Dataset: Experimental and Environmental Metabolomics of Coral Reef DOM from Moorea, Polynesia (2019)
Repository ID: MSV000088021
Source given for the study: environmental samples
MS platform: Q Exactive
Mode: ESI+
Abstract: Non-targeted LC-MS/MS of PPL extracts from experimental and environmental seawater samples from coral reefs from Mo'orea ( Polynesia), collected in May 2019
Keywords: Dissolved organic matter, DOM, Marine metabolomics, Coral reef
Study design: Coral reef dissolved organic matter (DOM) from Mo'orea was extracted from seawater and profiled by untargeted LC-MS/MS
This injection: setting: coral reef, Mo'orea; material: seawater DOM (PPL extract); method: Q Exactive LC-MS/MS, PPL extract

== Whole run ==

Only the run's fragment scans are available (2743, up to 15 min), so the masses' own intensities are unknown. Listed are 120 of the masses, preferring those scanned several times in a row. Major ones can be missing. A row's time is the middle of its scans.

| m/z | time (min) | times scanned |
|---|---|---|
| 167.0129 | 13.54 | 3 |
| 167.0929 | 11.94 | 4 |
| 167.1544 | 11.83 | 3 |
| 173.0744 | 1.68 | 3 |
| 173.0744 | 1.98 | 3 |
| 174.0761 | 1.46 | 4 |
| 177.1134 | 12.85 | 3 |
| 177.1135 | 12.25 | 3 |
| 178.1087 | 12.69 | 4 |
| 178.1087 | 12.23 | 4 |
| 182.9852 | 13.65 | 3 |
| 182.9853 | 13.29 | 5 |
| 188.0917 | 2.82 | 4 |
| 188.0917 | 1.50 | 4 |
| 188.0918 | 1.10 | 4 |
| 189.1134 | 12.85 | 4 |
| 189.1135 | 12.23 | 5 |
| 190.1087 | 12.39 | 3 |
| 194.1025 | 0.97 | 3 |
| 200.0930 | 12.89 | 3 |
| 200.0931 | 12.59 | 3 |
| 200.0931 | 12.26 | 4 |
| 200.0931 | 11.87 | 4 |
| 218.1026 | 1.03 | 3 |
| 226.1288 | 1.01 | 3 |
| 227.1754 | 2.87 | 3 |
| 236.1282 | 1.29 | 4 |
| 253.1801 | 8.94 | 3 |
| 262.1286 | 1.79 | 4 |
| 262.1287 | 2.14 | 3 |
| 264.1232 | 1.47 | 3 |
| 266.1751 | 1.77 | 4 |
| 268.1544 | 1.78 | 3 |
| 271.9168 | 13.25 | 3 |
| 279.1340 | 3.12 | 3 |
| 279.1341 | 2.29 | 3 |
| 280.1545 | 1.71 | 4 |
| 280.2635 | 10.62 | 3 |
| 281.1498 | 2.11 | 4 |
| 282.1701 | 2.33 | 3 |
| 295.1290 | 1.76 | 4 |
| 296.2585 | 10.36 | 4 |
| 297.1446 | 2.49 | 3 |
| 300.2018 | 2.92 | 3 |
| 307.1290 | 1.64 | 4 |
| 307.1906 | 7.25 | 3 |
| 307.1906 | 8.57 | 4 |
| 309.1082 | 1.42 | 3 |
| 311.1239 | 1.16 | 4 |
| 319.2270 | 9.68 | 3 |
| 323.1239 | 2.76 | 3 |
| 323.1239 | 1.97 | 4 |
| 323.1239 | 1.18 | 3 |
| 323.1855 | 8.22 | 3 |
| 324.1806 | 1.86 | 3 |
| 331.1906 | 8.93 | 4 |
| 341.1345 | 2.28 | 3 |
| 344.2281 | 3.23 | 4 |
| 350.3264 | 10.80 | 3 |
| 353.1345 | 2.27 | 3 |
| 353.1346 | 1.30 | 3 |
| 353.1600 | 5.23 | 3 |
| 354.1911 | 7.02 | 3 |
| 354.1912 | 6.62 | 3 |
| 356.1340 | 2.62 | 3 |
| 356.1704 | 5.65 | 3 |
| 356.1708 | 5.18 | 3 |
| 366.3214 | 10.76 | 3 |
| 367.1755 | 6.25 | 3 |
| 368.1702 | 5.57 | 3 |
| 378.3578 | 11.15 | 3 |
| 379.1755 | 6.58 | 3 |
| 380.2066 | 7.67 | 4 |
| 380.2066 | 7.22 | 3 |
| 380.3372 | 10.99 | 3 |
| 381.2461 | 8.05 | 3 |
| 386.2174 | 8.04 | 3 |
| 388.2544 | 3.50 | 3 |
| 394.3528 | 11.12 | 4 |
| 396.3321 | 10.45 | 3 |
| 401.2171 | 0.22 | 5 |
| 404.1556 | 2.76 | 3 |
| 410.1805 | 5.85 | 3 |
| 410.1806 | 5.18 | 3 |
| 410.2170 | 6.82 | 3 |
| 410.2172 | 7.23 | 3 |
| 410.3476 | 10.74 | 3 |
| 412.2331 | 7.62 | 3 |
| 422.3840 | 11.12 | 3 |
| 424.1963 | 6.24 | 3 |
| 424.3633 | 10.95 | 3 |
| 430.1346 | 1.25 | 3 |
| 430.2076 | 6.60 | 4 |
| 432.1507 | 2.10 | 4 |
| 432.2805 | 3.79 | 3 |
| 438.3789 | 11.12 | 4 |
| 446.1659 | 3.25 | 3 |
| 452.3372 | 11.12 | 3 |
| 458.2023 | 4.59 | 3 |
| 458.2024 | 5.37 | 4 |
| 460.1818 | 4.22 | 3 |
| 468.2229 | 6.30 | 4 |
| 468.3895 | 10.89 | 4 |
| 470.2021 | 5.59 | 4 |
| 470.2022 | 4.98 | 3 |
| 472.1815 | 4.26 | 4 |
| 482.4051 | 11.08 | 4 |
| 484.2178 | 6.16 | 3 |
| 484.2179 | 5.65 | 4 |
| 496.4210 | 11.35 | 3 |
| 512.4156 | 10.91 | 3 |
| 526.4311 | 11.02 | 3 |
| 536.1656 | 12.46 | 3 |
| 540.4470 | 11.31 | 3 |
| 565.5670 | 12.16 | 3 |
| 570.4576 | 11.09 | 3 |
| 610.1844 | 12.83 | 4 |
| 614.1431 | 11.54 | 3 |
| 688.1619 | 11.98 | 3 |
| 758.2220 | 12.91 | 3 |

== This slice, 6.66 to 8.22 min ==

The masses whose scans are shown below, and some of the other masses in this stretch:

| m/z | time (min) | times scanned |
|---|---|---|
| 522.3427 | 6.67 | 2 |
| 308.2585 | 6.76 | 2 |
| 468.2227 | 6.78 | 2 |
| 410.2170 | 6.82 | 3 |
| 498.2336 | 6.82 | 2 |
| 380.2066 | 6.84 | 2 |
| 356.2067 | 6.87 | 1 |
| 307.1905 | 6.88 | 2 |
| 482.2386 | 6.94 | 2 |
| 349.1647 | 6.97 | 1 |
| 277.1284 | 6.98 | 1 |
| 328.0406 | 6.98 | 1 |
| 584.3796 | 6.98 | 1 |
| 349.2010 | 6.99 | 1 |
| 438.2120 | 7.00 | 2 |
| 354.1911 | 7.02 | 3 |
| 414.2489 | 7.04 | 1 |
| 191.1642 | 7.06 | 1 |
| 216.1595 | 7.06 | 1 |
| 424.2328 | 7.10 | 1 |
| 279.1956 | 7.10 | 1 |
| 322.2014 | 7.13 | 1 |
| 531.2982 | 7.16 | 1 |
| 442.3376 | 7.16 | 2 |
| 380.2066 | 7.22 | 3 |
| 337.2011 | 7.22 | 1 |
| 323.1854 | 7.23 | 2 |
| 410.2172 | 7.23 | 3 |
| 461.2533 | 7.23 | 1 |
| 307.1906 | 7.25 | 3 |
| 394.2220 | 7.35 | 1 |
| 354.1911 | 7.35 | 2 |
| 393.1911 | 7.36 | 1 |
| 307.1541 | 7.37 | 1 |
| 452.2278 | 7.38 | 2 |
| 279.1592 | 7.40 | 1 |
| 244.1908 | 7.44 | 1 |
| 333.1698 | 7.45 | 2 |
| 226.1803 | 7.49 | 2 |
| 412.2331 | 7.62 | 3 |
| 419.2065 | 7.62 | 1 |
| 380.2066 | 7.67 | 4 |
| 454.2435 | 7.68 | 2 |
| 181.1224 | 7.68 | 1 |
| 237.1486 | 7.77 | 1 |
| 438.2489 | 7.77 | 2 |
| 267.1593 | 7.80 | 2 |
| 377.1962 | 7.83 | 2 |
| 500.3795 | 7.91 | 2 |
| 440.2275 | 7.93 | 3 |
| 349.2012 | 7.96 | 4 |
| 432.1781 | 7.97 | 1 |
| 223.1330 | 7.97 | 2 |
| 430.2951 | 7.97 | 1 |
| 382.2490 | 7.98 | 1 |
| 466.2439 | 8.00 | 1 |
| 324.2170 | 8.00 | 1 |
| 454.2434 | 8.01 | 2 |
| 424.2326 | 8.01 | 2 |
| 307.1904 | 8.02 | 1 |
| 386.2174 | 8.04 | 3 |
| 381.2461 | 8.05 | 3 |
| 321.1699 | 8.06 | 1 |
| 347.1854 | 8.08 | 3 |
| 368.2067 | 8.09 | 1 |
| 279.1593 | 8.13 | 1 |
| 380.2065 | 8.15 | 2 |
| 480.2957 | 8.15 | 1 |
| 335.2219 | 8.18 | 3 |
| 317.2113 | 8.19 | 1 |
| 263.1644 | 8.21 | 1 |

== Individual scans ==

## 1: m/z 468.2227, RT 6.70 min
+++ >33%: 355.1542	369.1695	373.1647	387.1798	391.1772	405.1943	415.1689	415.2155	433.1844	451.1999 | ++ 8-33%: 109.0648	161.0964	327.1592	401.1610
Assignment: Likely formula C23H30O9 ([M+NH4]+, ion C23H34NO9+).
Peak assignments:
- m/z 109.0648 C7H9O+
- m/z 161.0964 C11H13O+
- m/z 327.1592 C20H23O4+
- m/z 355.1542 C21H23O5+
- m/z 369.1695 C22H25O5+
- m/z 373.1647 C21H25O6+
- m/z 387.1798 C22H27O6+
- m/z 401.1610 C22H25O7+

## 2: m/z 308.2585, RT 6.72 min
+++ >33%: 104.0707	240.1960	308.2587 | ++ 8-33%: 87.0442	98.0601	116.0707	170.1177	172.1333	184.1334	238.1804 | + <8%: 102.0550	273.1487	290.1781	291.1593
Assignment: Best ion formula, uncertain: C19H34NO2+.
Peak assignments:
- m/z 87.0442 C4H7O2+
- m/z 98.0601 C5H8NO+
- m/z 102.0550 C4H8NO2+
- m/z 104.0707 C4H10NO2+
- m/z 116.0707 C5H10NO2+
- m/z 170.1177 C9H16NO2+
- m/z 172.1333 C9H18NO2+
- m/z 184.1334 C10H18NO2+
- m/z 238.1804 C14H24NO2+
- m/z 240.1960 C14H26NO2+
- m/z 308.2587 precursor

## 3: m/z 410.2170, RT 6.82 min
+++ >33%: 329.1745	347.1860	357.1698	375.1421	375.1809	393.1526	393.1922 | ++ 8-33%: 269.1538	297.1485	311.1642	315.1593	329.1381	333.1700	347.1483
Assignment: Mass differences fit H2O + NH3 to 375.1809. Tentative formulas, best first: C21H32NO7+, score 0.81. Top candidate: [M+NH4]+ of C21H28O7. If C21H32NO7+: peaks explained: 393.1922 C21H29O7+, 375.1809 C21H27O6+, 357.1698 C21H25O5+, 347.1860 C20H27O5+, 347.1483 C19H23O6+, 333.1700 C19H25O5+, 329.1745 C20H25O4+, 329.1381 C19H21O5+, 315.1593 C19H23O4+, 311.1642 C20H23O3+, 297.1485 C19H21O3+, 269.1538 C18H21O2+.

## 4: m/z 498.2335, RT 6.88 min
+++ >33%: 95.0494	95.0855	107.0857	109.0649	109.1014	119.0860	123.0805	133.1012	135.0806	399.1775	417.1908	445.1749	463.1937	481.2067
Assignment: Ion formula C24H36NO10+; adduct and structure open.
Peak assignments:
- m/z 95.0494 C6H7O+
- m/z 95.0855 C7H11+
- m/z 107.0857 C8H11+
- m/z 109.0649 C7H9O+
- m/z 109.1014 C8H13+
- m/z 119.0860 C9H11+
- m/z 123.0805 C8H11O+
- m/z 133.1012 C10H13+
- m/z 135.0806 C9H11O+
- m/z 417.1908 C23H29O7+
- m/z 481.2067 C24H33O10+

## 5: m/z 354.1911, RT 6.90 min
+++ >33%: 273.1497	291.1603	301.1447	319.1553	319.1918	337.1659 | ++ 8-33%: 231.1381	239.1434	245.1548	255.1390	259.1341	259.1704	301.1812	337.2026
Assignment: Likely formula C18H24O6 ([M+NH4]+, ion C18H28NO6+).
Peak assignments:
- m/z 231.1381 C15H19O2+
- m/z 239.1434 C17H19O+
- m/z 245.1548 C16H21O2+
- m/z 255.1390 C17H19O2+
- m/z 259.1341 C16H19O3+
- m/z 259.1704 C17H23O2+
- m/z 273.1497 C17H21O3+
- m/z 291.1603 C17H23O4+
- m/z 337.1659 C18H25O6+

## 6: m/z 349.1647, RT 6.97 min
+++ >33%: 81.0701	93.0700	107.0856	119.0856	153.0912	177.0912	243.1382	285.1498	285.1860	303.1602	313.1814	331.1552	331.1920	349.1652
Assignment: Ion formula C19H25O6+; adduct and structure open.
Peak assignments:
- m/z 81.0701 C6H9+
- m/z 93.0700 C7H9+
- m/z 107.0856 C8H11+
- m/z 119.0856 C9H11+
- m/z 153.0912 C9H13O2+
- m/z 177.0912 C11H13O2+
- m/z 243.1382 C16H19O2+
- m/z 303.1602 C18H23O4+
- m/z 331.1552 C19H23O5+
- m/z 349.1652 precursor
Structure candidates for C19H24O6 [M+H]+, most likely first:
- 8% Abyssomicin I, CC1CCC(=O)C2=C3OC4(C)C(C)CC3(OC2=O)C(C=CC1O)C4O
- 5% Abybetaomicin H, CC1CC(C)C(=O)C2=C3OC4C(C)CC3(OC2=O)C(CCC1=O)C4O
- 87% other

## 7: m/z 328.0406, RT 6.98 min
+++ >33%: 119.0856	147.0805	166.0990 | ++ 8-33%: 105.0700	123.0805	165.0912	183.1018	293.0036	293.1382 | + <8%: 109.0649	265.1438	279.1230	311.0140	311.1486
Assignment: By mass alone: 123.0805 C8H11O+, 119.0856 C9H11+, 105.0700 C8H9+. Tentative formulas, best first: C14H15ClNO4S+, score 0.45.

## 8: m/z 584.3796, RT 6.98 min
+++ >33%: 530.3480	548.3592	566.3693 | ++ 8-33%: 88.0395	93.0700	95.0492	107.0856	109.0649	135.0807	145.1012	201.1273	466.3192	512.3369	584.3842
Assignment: Likely formula C31H53NO9 ([M+H]+, ion C31H54NO9+).
Peak assignments:
- m/z 88.0395 C3H6NO2+
- m/z 93.0700 C7H9+
- m/z 95.0492 C6H7O+
- m/z 107.0856 C8H11+
- m/z 109.0649 C7H9O+
- m/z 135.0807 C9H11O+
- m/z 201.1273 C14H17O+
- m/z 512.3369 C31H46NO5+
- m/z 530.3480 C31H48NO6+
- m/z 548.3592 C31H50NO7+
- m/z 566.3693 C31H52NO8+
- m/z 584.3842 precursor

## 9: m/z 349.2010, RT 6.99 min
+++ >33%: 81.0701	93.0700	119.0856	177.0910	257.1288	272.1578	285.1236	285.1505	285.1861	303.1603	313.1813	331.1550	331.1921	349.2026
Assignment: Likely formula C20H28O5 ([M+H]+, ion C20H29O5+).
Peak assignments:
- m/z 81.0701 C6H9+
- m/z 93.0700 C7H9+
- m/z 119.0856 C9H11+
- m/z 177.0910 C11H13O2+
- m/z 285.1861 C19H25O2+
- m/z 303.1603 C18H23O4+
- m/z 349.2026 precursor

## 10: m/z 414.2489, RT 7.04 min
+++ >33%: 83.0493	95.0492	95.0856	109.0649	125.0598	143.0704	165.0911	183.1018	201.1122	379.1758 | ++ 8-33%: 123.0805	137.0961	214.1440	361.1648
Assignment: Likely formula C21H35NO7 ([M+H]+, ion C21H36NO7+).
Peak assignments:
- m/z 83.0493 C5H7O+
- m/z 95.0492 C6H7O+
- m/z 95.0856 C7H11+
- m/z 109.0649 C7H9O+
- m/z 123.0805 C8H11O+
- m/z 125.0598 C7H9O2+
- m/z 137.0961 C9H13O+
- m/z 143.0704 C7H11O3+
- m/z 165.0911 C10H13O2+
- m/z 183.1018 C10H15O3+
- m/z 201.1122 C10H17O4+
- m/z 214.1440 C11H20NO3+

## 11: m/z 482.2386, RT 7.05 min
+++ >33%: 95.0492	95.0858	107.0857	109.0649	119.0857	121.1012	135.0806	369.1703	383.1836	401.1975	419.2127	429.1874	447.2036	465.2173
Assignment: Ion formula C24H36NO9+; adduct and structure open.
Peak assignments:
- m/z 95.0492 C6H7O+
- m/z 95.0858 C7H11+
- m/z 107.0857 C8H11+
- m/z 109.0649 C7H9O+
- m/z 119.0857 C9H11+
- m/z 121.1012 C9H13+
- m/z 135.0806 C9H11O+
- m/z 369.1703 C22H25O5+

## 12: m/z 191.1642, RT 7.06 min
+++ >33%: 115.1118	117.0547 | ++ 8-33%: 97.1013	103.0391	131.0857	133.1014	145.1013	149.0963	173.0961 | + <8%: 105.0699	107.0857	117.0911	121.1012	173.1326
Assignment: Best ion formula, uncertain: C10H23O3+. Much of the strong signal is not assigned to this ion.

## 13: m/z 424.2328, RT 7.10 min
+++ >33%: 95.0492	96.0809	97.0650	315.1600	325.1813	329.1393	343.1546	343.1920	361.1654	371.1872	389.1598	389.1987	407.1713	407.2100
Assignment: Ion formula C22H34NO7+; adduct and structure open.
Peak assignments:
- m/z 95.0492 C6H7O+
- m/z 97.0650 C6H9O+
- m/z 315.1600 C19H23O4+
- m/z 329.1393 C19H21O5+
- m/z 343.1546 C20H23O5+
- m/z 361.1654 C20H25O6+

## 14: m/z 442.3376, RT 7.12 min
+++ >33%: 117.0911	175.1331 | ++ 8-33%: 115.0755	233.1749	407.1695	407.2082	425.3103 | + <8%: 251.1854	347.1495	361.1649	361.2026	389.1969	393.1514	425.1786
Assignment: Tentatively PPG (7), CC(O)COC(C)COC(C)COC(C)COC(C)COC(C)COC(C)CO or a related isomer (C21H44O8, [M+NH4]+). A better scan would help confirm this.
Peak assignments:
- m/z 115.0755 C6H11O2+
- m/z 117.0911 C6H13O2+
- m/z 175.1331 C9H19O3+
- m/z 233.1749 C12H25O4+
- m/z 251.1854 C12H27O5+
- m/z 425.3103 C21H45O8+
Structure candidates for C21H44O8 [M+NH4]+, most likely first:
- 7% PPG (7), CC(O)COC(C)COC(C)COC(C)COC(C)COC(C)COC(C)CO
- 3% OCCCOCCCOCCCOCCCOCCCOCCCOCCCO
- 90% other

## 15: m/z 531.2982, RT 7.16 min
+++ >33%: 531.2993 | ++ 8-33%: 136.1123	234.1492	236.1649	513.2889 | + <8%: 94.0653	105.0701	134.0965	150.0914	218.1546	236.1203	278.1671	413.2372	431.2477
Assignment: Mass differences fit H2O to 513.2889. By mass alone: 150.0914 C9H12NO+, 136.1123 C9H14N+, 134.0965 C9H12N+, 105.0701 C8H9+, 94.0653 C6H8N+. Tentative formulas, best first: C26H44N4NaO4S+, score 0.13.

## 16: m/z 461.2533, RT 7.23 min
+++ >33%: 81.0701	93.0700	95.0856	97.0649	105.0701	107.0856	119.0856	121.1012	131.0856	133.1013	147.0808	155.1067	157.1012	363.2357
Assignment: Likely formula C26H36O7 ([M+H]+, ion C26H37O7+).
Peak assignments:
- m/z 81.0701 C6H9+
- m/z 93.0700 C7H9+
- m/z 95.0856 C7H11+
- m/z 97.0649 C6H9O+
- m/z 105.0701 C8H9+
- m/z 107.0856 C8H11+
- m/z 119.0856 C9H11+
- m/z 121.1012 C9H13+
- m/z 131.0856 C10H11+
- m/z 133.1013 C10H13+
- m/z 147.0808 C10H11O+
- m/z 155.1067 C9H15O2+
- m/z 157.1012 C12H13+

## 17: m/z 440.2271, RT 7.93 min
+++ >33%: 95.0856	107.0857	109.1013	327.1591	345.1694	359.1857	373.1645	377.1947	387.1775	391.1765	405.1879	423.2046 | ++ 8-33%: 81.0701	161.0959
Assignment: Ion formula C22H34NO8+; adduct and structure open.
Peak assignments:
- m/z 81.0701 C6H9+
- m/z 95.0856 C7H11+
- m/z 107.0857 C8H11+
- m/z 109.1013 C8H13+
- m/z 161.0959 C11H13O+
- m/z 327.1591 C20H23O4+
- m/z 345.1694 C20H25O5+
- m/z 359.1857 C21H27O5+
- m/z 373.1645 C21H25O6+
- m/z 391.1765 C21H27O7+

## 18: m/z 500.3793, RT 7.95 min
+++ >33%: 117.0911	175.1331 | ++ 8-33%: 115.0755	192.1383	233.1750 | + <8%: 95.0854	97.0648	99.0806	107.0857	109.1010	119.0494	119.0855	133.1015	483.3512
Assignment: [M+NH4]+ of C24H50O9, probably PPG (8), CC(O)COC(C)COC(C)COC(C)COC(C)COC(C)COC(C)COC(C)CO. Class: Organooxygen compounds.
Peak assignments:
- m/z 95.0854 C7H11+
- m/z 97.0648 C6H9O+
- m/z 99.0806 C6H11O+
- m/z 107.0857 C8H11+
- m/z 109.1010 C8H13+
- m/z 115.0755 C6H11O2+
- m/z 117.0911 C6H13O2+
- m/z 119.0494 C8H7O+
- m/z 119.0855 C9H11+
- m/z 133.1015 C10H13+
- m/z 175.1331 C9H19O3+
- m/z 192.1383 C12H18NO+
- m/z 233.1750 C12H25O4+
Structure candidates for C24H50O9 [M+NH4]+, most likely first:
- 72% PPG (8), CC(O)COC(C)COC(C)COC(C)COC(C)COC(C)COC(C)COC(C)CO
- 5% OCCCOCCCOCCCOCCCOCCCOCCCOCCCOCCCO
- 4% CC(O)COC(C)COC(C)COC(C)COCC(C)OCC(C)OCC(C)OCC(C)O
- 19% other

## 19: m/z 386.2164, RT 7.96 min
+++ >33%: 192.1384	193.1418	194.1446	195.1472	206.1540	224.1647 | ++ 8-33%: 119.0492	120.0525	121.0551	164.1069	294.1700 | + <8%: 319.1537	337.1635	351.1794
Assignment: Ion formula C19H32NO7+; adduct and structure open. A better scan would help confirm this.

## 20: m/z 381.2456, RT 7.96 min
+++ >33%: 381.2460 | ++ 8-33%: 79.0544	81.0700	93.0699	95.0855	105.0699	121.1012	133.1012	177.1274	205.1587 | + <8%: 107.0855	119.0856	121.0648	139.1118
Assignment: By mass alone: 139.1118 C9H15O+, 133.1012 C10H13+, 121.1012 C9H13+, 121.0648 C8H9O+, 119.0856 C9H11+, 107.0855 C8H11+, 105.0699 C8H9+, 95.0855 C7H11+, 93.0699 C7H9+, 81.0700 C6H9+, 79.0544 C6H7+. Tentative formulas, best first: C22H37O3S+, score 0.41.

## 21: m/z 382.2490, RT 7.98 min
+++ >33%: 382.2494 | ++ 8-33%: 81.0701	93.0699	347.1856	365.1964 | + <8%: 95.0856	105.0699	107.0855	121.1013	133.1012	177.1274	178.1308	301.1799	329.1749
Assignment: By mass alone: 133.1012 C10H13+, 121.1013 C9H13+, 107.0855 C8H11+, 105.0699 C8H9+, 95.0856 C7H11+, 93.0699 C7H9+, 81.0701 C6H9+.

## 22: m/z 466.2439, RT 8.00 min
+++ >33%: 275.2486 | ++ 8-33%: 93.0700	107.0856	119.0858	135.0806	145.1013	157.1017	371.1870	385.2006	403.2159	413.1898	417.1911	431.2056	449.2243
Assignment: Best ion formula, uncertain: C24H36NO8+.

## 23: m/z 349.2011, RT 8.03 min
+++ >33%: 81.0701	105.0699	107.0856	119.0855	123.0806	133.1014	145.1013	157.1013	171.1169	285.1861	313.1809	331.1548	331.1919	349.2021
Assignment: Likely formula C20H28O5 ([M+H]+, ion C20H29O5+).
Peak assignments:
- m/z 81.0701 C6H9+
- m/z 105.0699 C8H9+
- m/z 107.0856 C8H11+
- m/z 119.0855 C9H11+
- m/z 123.0806 C8H11O+
- m/z 133.1014 C10H13+
- m/z 157.1013 C12H13+
- m/z 171.1169 C13H15+
- m/z 285.1861 C19H25O2+
- m/z 313.1809 C20H25O3+
- m/z 349.2021 precursor

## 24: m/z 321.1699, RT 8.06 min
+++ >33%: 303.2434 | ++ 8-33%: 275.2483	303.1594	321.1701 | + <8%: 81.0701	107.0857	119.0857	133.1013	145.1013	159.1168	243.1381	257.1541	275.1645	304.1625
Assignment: Likely formula C18H24O5 ([M+H]+, ion C18H25O5+).

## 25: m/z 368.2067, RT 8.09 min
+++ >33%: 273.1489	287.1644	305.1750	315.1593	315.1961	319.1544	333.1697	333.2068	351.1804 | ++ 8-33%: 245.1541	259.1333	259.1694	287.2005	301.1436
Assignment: Likely formula C19H26O6 ([M+NH4]+, ion C19H30NO6+).
Peak assignments:
- m/z 245.1541 C16H21O2+
- m/z 259.1333 C16H19O3+
- m/z 259.1694 C17H23O2+
- m/z 273.1489 C17H21O3+
- m/z 287.1644 C18H23O3+
- m/z 301.1436 C18H21O4+
- m/z 305.1750 C18H25O4+
- m/z 315.1593 C19H23O4+
- m/z 319.1544 C18H23O5+
- m/z 333.1697 C19H25O5+
- m/z 351.1804 C19H27O6+

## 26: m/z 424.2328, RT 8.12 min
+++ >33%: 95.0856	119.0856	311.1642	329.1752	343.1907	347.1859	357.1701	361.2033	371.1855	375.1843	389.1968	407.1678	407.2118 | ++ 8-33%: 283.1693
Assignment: Likely formula C22H30O7 ([M+NH4]+, ion C22H34NO7+).
Peak assignments:
- m/z 95.0856 C7H11+
- m/z 119.0856 C9H11+
- m/z 283.1693 C19H23O2+
- m/z 311.1642 C20H23O3+
- m/z 329.1752 C20H25O4+
- m/z 343.1907 C21H27O4+
- m/z 347.1859 C20H27O5+
- m/z 357.1701 C21H25O5+
- m/z 371.1855 C22H27O5+
- m/z 389.1968 C22H29O6+

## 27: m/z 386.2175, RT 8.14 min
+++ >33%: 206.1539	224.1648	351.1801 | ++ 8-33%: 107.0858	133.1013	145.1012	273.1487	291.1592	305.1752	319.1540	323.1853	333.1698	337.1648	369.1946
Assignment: Ion formula C19H32NO7+; adduct and structure open.
Peak assignments:
- m/z 107.0858 C8H11+
- m/z 133.1013 C10H13+
- m/z 206.1539 C13H20NO+
- m/z 224.1648 C13H22NO2+
- m/z 273.1487 C17H21O3+
- m/z 291.1592 C17H23O4+
- m/z 305.1752 C18H25O4+
- m/z 319.1540 C18H23O5+
- m/z 323.1853 C18H27O5+
- m/z 333.1698 C19H25O5+
- m/z 337.1648 C18H25O6+
- m/z 351.1801 C19H27O6+

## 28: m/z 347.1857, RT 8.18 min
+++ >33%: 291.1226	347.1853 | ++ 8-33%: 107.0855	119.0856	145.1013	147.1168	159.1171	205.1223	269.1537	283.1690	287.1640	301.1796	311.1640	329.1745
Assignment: Ion formula C20H27O5+; adduct and structure open.
Peak assignments:
- m/z 107.0855 C8H11+
- m/z 119.0856 C9H11+
- m/z 147.1168 C11H15+
- m/z 159.1171 C12H15+
- m/z 205.1223 C13H17O2+
- m/z 269.1537 C18H21O2+
- m/z 283.1690 C19H23O2+
- m/z 287.1640 C18H23O3+
- m/z 291.1226 C16H19O5+
- m/z 301.1796 C19H25O3+
- m/z 311.1640 C20H23O3+
- m/z 329.1745 C20H25O4+
- m/z 347.1853 precursor

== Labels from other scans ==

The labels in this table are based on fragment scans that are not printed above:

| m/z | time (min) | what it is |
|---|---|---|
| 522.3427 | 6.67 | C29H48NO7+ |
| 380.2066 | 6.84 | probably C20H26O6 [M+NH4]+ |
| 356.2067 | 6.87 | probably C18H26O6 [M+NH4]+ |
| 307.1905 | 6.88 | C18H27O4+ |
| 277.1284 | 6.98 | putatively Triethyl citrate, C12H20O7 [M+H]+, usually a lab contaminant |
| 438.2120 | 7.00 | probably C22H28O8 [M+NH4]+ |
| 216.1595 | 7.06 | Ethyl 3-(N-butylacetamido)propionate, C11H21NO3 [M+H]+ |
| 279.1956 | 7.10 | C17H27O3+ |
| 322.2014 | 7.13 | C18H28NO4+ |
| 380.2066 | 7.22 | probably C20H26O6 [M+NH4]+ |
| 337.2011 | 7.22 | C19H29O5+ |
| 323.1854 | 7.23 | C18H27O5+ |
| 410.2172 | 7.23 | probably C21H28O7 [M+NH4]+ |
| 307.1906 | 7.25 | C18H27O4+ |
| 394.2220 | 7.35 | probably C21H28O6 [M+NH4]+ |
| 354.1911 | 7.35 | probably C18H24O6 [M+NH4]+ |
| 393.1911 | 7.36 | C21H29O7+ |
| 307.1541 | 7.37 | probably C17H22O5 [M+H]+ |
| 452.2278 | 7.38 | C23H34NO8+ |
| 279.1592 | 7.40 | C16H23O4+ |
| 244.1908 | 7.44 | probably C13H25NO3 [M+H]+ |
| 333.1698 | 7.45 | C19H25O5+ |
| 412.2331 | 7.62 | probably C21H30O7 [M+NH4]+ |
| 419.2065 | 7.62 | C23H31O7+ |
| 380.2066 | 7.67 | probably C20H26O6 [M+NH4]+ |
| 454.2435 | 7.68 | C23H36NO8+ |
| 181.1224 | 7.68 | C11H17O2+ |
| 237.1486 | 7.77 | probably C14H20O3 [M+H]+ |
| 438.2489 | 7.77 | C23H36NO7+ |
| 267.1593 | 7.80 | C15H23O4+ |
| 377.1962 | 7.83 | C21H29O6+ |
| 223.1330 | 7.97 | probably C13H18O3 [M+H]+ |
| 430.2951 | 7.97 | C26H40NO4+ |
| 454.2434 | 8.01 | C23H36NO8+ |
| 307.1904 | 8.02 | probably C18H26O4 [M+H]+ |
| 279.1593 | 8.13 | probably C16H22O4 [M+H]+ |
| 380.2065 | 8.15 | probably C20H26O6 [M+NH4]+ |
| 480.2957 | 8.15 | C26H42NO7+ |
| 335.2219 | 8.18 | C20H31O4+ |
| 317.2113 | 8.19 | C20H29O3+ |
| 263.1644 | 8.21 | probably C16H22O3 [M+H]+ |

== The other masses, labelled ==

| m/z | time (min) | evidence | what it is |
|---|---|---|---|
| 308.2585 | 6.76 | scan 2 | tentatively C19H34NO2+ |
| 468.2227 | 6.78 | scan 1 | probably C23H30O9 [M+NH4]+ |
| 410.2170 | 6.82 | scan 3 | unknown |
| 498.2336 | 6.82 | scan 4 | C24H36NO10+ |
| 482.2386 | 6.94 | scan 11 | C24H36NO9+ |
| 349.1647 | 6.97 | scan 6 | C19H25O6+ |
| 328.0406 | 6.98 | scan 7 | unknown |
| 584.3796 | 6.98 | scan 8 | probably C31H53NO9 [M+H]+ |
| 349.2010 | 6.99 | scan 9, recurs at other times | probably C20H28O5 [M+H]+ (perhaps background, or a peak's tail) |
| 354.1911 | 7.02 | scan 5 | probably C18H24O6 [M+NH4]+ |
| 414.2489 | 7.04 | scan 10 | probably C21H35NO7 [M+H]+ |
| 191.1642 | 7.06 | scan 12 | tentatively C10H23O3+ (the spectrum may be mixed) |
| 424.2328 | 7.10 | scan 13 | C22H34NO7+ |
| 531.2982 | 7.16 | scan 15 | unknown |
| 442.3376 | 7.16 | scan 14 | tentatively PPG (7) or an isomer, C21H44O8 [M+NH4]+, usually a lab contaminant |
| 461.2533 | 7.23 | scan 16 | probably C26H36O7 [M+H]+ |
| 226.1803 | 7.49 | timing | probably [M+H-H2O]+ of the molecule that gives 244.1908 (C13H25NO3) |
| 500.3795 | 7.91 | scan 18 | likely PPG (8), C24H50O9 [M+NH4]+, usually a lab contaminant |
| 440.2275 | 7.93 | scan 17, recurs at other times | C22H34NO8+ (perhaps background, or a peak's tail) |
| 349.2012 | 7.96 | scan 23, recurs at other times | probably C20H28O5 [M+H]+ (perhaps background, or a peak's tail) |
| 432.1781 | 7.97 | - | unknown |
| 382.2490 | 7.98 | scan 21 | unknown |
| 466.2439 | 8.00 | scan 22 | tentatively C24H36NO8+ |
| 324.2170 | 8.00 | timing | probably [M+NH4]+ of the molecule that gives 307.1904 (C18H26O4) |
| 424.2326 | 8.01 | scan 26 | probably C22H30O7 [M+NH4]+ |
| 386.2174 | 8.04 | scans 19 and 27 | probably C19H32NO7+ |
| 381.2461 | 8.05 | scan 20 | unknown |
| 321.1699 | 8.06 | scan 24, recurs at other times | probably C18H24O5 [M+H]+ (perhaps background, or a peak's tail) |
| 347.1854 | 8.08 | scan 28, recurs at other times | C20H27O5+ (perhaps background, or a peak's tail) |
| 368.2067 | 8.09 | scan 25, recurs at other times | probably C19H26O6 [M+NH4]+ (perhaps background, or a peak's tail) |

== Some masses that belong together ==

- At 7.44 min, 2 masses probably come from one molecule, C13H25NO3: 244.1908 [M+H]+ and 226.1803 [M+H-H2O]+.
- At 8.02 min, 2 masses probably come from one molecule, C18H26O4: 307.1904 [M+H]+ and 324.2170 [M+NH4]+.